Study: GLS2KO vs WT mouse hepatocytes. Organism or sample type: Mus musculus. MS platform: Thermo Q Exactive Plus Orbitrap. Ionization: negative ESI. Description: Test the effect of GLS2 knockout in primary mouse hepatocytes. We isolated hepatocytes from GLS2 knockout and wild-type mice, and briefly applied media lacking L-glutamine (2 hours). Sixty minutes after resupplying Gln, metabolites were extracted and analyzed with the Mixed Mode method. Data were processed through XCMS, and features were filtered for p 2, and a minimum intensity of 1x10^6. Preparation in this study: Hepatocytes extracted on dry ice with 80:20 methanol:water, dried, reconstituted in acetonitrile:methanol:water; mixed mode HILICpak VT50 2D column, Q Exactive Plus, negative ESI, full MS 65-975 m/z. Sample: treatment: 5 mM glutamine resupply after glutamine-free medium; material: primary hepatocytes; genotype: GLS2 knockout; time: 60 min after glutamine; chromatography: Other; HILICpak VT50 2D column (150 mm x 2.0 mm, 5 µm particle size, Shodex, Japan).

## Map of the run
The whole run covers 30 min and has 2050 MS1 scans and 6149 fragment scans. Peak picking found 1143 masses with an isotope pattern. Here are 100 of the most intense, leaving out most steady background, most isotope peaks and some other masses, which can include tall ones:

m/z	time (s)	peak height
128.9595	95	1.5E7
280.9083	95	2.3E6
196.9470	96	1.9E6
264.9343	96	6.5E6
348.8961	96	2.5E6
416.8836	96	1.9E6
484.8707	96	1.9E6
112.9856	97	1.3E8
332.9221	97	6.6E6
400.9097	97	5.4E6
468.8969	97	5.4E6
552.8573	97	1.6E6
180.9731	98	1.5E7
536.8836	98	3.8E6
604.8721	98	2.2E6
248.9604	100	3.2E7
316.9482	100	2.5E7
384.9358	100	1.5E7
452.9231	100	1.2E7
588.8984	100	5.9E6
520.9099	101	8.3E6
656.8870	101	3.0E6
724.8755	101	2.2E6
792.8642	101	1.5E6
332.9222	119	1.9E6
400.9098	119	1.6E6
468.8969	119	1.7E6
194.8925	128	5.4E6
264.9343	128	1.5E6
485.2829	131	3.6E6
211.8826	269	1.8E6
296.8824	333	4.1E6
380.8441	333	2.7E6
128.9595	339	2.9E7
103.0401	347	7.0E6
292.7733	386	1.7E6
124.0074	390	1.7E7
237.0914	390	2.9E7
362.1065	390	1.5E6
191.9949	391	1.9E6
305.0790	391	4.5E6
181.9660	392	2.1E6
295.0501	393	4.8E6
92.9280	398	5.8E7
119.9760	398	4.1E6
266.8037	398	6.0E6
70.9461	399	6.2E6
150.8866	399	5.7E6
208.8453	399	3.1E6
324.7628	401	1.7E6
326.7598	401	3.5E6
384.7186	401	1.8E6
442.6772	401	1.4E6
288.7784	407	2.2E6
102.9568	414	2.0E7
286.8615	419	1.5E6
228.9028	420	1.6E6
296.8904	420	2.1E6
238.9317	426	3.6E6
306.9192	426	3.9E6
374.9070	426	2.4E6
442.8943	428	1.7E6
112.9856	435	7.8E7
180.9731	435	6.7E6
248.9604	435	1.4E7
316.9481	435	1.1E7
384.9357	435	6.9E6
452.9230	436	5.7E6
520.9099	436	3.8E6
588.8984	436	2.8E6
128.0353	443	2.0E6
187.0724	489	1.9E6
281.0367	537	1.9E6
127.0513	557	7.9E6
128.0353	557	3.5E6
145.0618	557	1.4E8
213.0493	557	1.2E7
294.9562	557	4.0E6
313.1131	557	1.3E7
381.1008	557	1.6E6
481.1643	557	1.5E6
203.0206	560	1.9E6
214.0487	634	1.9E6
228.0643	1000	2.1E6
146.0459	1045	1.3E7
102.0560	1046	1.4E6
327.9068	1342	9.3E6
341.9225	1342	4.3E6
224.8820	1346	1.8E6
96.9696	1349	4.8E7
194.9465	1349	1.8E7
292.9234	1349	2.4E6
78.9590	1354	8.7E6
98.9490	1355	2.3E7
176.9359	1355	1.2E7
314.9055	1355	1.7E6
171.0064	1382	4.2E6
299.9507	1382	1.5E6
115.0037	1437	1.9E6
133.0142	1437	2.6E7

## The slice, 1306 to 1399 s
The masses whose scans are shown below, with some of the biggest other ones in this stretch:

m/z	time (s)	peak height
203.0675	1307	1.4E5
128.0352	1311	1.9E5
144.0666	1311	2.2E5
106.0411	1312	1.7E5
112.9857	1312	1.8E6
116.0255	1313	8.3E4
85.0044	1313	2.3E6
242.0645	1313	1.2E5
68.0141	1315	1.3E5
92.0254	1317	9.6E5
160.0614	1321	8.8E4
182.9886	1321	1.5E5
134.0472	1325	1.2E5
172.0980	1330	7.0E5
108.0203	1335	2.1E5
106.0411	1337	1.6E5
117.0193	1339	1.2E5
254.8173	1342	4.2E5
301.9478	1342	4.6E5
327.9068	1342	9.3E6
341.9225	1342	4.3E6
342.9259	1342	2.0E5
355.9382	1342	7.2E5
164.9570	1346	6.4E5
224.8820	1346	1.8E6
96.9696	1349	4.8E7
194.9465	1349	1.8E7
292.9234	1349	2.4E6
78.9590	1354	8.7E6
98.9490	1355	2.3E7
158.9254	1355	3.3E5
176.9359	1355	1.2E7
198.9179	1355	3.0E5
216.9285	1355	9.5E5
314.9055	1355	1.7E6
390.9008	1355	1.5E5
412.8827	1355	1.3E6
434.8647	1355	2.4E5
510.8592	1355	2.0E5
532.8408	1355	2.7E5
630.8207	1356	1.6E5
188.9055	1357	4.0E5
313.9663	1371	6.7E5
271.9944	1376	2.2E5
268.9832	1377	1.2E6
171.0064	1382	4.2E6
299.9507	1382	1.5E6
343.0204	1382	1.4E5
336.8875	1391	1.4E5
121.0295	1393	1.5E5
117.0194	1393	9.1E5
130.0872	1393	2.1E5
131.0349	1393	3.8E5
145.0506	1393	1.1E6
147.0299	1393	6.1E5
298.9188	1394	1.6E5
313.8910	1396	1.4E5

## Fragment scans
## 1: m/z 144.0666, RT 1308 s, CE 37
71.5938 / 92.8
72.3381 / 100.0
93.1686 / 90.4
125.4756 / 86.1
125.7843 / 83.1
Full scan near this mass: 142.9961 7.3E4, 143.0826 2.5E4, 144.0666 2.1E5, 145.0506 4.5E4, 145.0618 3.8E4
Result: Composition C6H10NO3-; not identified further. This scan alone may not settle the call. Some main peaks are unassigned, so the spectrum may be mixed.

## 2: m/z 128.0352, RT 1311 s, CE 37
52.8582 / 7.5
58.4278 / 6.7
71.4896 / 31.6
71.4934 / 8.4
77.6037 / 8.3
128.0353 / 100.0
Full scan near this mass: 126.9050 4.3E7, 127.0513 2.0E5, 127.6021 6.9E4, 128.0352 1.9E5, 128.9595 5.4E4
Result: Ion formula probably C5H6NO3-. Another ion of the same compound would help confirm this.

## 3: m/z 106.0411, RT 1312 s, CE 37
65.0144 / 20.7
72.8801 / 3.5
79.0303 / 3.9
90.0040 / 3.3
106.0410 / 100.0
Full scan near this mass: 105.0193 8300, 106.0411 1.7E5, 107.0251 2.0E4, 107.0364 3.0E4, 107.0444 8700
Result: C5H4N3-; most likely C5H5N3 as [M-H]-. No structure assigned.
Peak formulas, by exact mass:
  m/z 65.0144 C3HN2- (C2H3N lost)
  m/z 79.0303 C4H3N2- (HCN lost)
  m/z 106.0410 C5H4N3- (precursor)
Candidates for C5H5N3 [M-H]-, with the chance of each:
  2-ethanimidoylpropanedinitrile, CC(=N)C(C#N)C#N, p=0.13
  5-methyl-1H-pyrazole-3-carbonitrile, Cc1cc(C#N)n[nH]1, p=0.03
  5-methylpyrazole-1-carbonitrile, Cc1ccnn1C#N, p=0.03
  not listed, p=0.81

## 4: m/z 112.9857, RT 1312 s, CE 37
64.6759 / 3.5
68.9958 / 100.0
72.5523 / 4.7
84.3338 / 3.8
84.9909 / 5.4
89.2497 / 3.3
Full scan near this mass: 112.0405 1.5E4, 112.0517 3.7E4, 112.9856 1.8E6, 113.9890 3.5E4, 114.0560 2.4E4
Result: [M-H]- of C2HF3O2; a weak lead is Trifluoroacetic acid, O=C(O)C(F)(F)F or something close to it.
Peak formulas, by exact mass:
  m/z 68.9958 CF3- (CO2 lost)
  m/z 84.9909 CF3O- (CO lost)
Candidates for C2HF3O2 [M-H]-, with the chance of each:
  Trifluoroacetic acid, O=C(O)C(F)(F)F, p=0.48
  not listed, p=0.52

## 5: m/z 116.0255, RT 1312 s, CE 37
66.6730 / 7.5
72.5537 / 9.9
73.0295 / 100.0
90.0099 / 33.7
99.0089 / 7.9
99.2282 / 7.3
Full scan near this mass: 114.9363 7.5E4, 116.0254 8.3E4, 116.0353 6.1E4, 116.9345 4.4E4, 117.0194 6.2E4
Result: Composition C6H2N3-; not identified further. This scan alone may not settle the call. Some main peaks are unassigned, so the spectrum may be mixed. The spectrum may be mixed.

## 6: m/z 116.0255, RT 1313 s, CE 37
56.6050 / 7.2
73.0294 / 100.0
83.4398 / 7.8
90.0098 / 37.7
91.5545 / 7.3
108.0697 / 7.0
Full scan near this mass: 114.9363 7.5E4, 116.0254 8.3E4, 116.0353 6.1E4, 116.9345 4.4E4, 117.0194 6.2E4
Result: Composition C6H2N3-; not identified further. This scan alone may not settle the call. Some main peaks are unassigned, so the spectrum may be mixed. The spectrum may be mixed.

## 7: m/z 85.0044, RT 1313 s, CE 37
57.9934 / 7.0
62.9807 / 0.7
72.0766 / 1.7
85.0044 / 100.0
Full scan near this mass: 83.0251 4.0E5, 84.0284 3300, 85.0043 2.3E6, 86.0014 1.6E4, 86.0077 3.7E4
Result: C2HN2O2-; most likely C2H2N2O2 as [M-H]-. No structure assigned.
Peak formulas, by exact mass:
  m/z 57.9934 CNO2- (HCN lost)
  m/z 85.0044 C2HN2O2- (precursor)

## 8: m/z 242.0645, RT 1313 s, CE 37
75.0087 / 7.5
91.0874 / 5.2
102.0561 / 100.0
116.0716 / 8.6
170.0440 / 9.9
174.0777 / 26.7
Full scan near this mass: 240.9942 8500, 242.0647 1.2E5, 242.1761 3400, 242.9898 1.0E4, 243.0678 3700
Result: Not annotated.

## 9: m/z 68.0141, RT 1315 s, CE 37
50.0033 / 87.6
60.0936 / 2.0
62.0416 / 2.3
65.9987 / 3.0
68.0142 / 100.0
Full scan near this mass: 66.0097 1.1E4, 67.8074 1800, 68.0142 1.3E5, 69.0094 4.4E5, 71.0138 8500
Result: C3H2NO-; most likely C3H3NO as [M-H]-. No structure assigned.
Peak formulas, by exact mass:
  m/z 50.0033 C3N- (H2O lost)
  m/z 68.0142 C3H2NO- (precursor)

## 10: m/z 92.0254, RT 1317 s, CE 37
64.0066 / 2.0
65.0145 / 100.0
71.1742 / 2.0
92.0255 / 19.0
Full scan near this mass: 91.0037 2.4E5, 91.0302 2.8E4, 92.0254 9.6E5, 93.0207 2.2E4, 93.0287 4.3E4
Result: C4H2N3-; most likely C4H3N3 as [M-H]-. No structure assigned. Class: Organonitrogen compounds.
Peak formulas, by exact mass:
  m/z 65.0145 C3HN2- (HCN lost)
  m/z 92.0255 C4H2N3- (precursor)
Candidates for C4H3N3 [M-H]-, with the chance of each:
  2-(aminomethylidene)propanedinitrile, N#CC(C#N)=CN, p=0.29
  2-aminobut-2-enedinitrile, N#CC=C(N)C#N, p=0.05
  1H-pyrazole-4-carbonitrile, N#Cc1cn[nH]c1, p=0.04
  not listed, p=0.62

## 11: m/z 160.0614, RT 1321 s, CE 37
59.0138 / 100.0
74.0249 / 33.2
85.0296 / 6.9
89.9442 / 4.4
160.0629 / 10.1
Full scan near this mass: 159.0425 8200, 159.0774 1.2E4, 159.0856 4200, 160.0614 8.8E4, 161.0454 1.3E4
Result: Composition C6H10NO4-; not identified further.
Peak formulas, by exact mass:
  m/z 59.0138 C2H3O2-
  m/z 74.0249 C2H4NO2- (C4H6O2 lost)
  m/z 85.0296 C4H5O2- (C2H5NO2 lost)
  m/z 160.0629 C6H10NO4- (precursor)

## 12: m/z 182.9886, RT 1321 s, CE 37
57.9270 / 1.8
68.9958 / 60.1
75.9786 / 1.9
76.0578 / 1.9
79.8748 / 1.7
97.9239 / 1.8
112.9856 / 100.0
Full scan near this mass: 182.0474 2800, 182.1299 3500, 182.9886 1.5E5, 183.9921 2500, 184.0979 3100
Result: Composition C3HF6O2-; not identified further.
Peak formulas, by exact mass:
  m/z 68.9958 CF3-
  m/z 112.9856 C2F3O2- (CHF3 lost)

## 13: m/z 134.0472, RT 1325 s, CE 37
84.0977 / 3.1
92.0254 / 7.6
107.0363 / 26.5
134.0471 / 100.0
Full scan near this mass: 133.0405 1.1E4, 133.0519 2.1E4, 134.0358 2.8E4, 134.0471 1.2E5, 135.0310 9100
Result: Composition C5H4N5-; not identified further.
Peak formulas, by exact mass:
  m/z 92.0254 C4H2N3- (CH2N2 lost)
  m/z 107.0363 C4H3N4- (HCN lost)
  m/z 134.0471 C5H4N5- (precursor)

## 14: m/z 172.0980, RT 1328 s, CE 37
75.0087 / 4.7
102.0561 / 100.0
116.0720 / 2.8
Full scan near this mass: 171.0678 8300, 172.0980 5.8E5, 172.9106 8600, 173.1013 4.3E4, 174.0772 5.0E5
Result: C8H14NO3-; most likely C8H15NO3 as [M-H]-. No structure assigned.
Peak formulas, by exact mass:
  m/z 75.0087 C2H3O3- (C6H11N lost)
  m/z 102.0561 C4H8NO2- (C4H6O lost)

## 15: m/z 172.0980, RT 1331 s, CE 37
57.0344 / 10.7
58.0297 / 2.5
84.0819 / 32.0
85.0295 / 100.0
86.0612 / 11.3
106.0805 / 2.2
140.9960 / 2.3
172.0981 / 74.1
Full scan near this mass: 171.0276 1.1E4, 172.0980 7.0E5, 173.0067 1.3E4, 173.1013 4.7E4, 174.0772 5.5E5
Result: C8H14NO3-; most likely C8H15NO3 as [M-H]-. No structure assigned.
Peak formulas, by exact mass:
  m/z 57.0344 C3H5O-
  m/z 84.0819 C5H10N- (C3H4O3 lost)
  m/z 85.0295 C4H5O2- (C4H9NO lost)
  m/z 86.0612 C4H8NO- (C4H6O2 lost)
  m/z 172.0981 C8H14NO3- (precursor)
Candidates for C8H15NO3 [M-H]-, with the chance of each:
  CC(C)(C(=O)O)N1CCOCC1, p=0.33
  not listed, p=0.67

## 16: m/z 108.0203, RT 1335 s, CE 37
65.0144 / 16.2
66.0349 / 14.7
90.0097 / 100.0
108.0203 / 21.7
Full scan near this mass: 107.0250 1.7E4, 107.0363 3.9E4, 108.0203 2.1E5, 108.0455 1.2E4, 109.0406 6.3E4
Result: C4H2N3O-; most likely C4H3N3O as [M-H]-. No structure assigned.
Peak formulas, by exact mass:
  m/z 65.0144 C3HN2- (HNCO lost)
  m/z 90.0097 C4N3- (H2O lost)
  m/z 108.0203 C4H2N3O- (precursor)
Candidates for C4H3N3O [M-H]-, with the chance of each:
  2-[amino(hydroxy)methylidene]propanedinitrile, N#CC(C#N)=C(N)O, p=0.20
  N#CCC(C#N)=NO (in silico), p=0.11
  2-[(hydroxyamino)methylidene]propanedinitrile, N#CC(C#N)=CNO, p=0.07
  not listed, p=0.62

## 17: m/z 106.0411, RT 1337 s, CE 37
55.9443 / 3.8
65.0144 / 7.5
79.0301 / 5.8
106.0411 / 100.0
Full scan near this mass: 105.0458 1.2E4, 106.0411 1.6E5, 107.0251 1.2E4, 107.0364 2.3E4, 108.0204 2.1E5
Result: C5H4N3-; most likely C5H5N3 as [M-H]-. No structure assigned.
Peak formulas, by exact mass:
  m/z 65.0144 C3HN2- (C2H3N lost)
  m/z 79.0301 C4H3N2- (HCN lost)
  m/z 106.0411 C5H4N3- (precursor)

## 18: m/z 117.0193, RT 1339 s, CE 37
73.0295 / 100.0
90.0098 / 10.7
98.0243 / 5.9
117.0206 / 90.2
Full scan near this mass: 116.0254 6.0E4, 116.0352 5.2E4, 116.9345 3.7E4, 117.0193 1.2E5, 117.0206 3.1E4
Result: C4H5O4-; most likely C4H6O4 as [M-H]-. No structure assigned.
Peak formulas, by exact mass:
  m/z 73.0295 C3H5O2- (CO2 lost)
  m/z 117.0206 C4H5O4- (precursor)
Candidates for C4H6O4 [M-H]-, with the chance of each:
  Succinic acid, O=C(O)CCC(=O)O, p=0.16
  CC(O)C(=O)C(=O)O, p=0.08
  Methylmalonic acid, CC(C(=O)O)C(=O)O, p=0.03
  not listed, p=0.73

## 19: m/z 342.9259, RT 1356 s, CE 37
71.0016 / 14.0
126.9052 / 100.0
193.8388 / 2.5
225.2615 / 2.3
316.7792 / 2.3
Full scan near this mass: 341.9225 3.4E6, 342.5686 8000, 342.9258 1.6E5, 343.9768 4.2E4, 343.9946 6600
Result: Reads as inorganic or metal-containing ion.

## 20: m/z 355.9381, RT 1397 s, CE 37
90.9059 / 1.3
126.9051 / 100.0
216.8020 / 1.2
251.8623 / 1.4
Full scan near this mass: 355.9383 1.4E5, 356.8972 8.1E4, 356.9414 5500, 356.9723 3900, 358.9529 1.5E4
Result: Reads as inorganic or metal-containing ion.

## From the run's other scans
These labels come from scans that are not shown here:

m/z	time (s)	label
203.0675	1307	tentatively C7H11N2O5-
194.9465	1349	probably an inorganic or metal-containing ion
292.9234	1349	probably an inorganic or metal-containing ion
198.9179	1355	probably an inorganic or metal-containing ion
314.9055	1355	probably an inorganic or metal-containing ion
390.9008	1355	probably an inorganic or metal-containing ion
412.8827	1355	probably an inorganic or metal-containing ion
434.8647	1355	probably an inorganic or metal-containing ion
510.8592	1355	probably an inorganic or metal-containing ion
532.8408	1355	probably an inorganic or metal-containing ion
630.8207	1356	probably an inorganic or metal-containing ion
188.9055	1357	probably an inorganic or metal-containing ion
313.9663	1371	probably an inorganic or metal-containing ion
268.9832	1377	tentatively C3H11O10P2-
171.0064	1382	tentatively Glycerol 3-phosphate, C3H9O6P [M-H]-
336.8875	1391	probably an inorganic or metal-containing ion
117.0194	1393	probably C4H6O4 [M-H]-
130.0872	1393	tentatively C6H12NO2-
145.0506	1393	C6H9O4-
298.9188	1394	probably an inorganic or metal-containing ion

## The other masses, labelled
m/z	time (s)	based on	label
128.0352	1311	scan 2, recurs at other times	tentatively C5H6NO3- (perhaps background, or a peak's tail)
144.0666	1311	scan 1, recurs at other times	probably C6H10NO3- (the spectrum may be mixed) (perhaps background, or a peak's tail)
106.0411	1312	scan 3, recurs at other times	probably C5H5N3 [M-H]- (perhaps background, or a peak's tail)
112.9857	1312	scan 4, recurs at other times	tentatively Trifluoroacetic acid or an isomer, C2HF3O2 [M-H]-, usually a lab contaminant (perhaps background, or a peak's tail)
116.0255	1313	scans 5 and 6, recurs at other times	probably C6H2N3- (the spectrum may be mixed) (perhaps background, or a peak's tail)
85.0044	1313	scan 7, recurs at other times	probably C2H2N2O2 [M-H]- (perhaps background, or a peak's tail)
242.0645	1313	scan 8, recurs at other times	unknown (perhaps background, or a peak's tail)
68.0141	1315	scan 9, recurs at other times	probably C3H3NO [M-H]- (perhaps background, or a peak's tail)
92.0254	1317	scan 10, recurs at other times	probably C4H3N3 [M-H]- (perhaps background, or a peak's tail)
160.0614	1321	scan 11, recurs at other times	C6H10NO4- (perhaps background, or a peak's tail)
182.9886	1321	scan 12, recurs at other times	C3HF6O2- (perhaps background, or a peak's tail)
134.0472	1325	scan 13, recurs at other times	C5H4N5- (perhaps background, or a peak's tail)
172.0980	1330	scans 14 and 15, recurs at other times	probably C8H15NO3 [M-H]- (perhaps background, or a peak's tail)
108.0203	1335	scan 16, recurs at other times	probably C4H3N3O [M-H]- (perhaps background, or a peak's tail)
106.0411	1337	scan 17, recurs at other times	probably C5H5N3 [M-H]- (perhaps background, or a peak's tail)
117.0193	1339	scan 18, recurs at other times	probably C4H6O4 [M-H]- (perhaps background, or a peak's tail)
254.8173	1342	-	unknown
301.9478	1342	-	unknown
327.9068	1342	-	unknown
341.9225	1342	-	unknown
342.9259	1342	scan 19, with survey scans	probably an isotope peak of 341.9225
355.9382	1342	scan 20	probably an inorganic or metal-containing ion
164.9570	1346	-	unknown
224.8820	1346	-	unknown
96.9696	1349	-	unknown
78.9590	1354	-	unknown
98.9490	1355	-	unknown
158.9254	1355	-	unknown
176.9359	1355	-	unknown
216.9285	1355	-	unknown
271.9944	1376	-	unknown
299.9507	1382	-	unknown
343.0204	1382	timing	probably [2M-H]- of the molecule that gives 171.0064 (tentatively Glycerol 3-phosphate)
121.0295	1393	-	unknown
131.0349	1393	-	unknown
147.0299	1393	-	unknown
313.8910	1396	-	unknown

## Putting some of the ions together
- At 1382 s, 2 masses probably come from one molecule, tentatively Glycerol 3-phosphate (C3H9O6P): 171.0064 [M-H]- and 343.0204 [2M-H]-.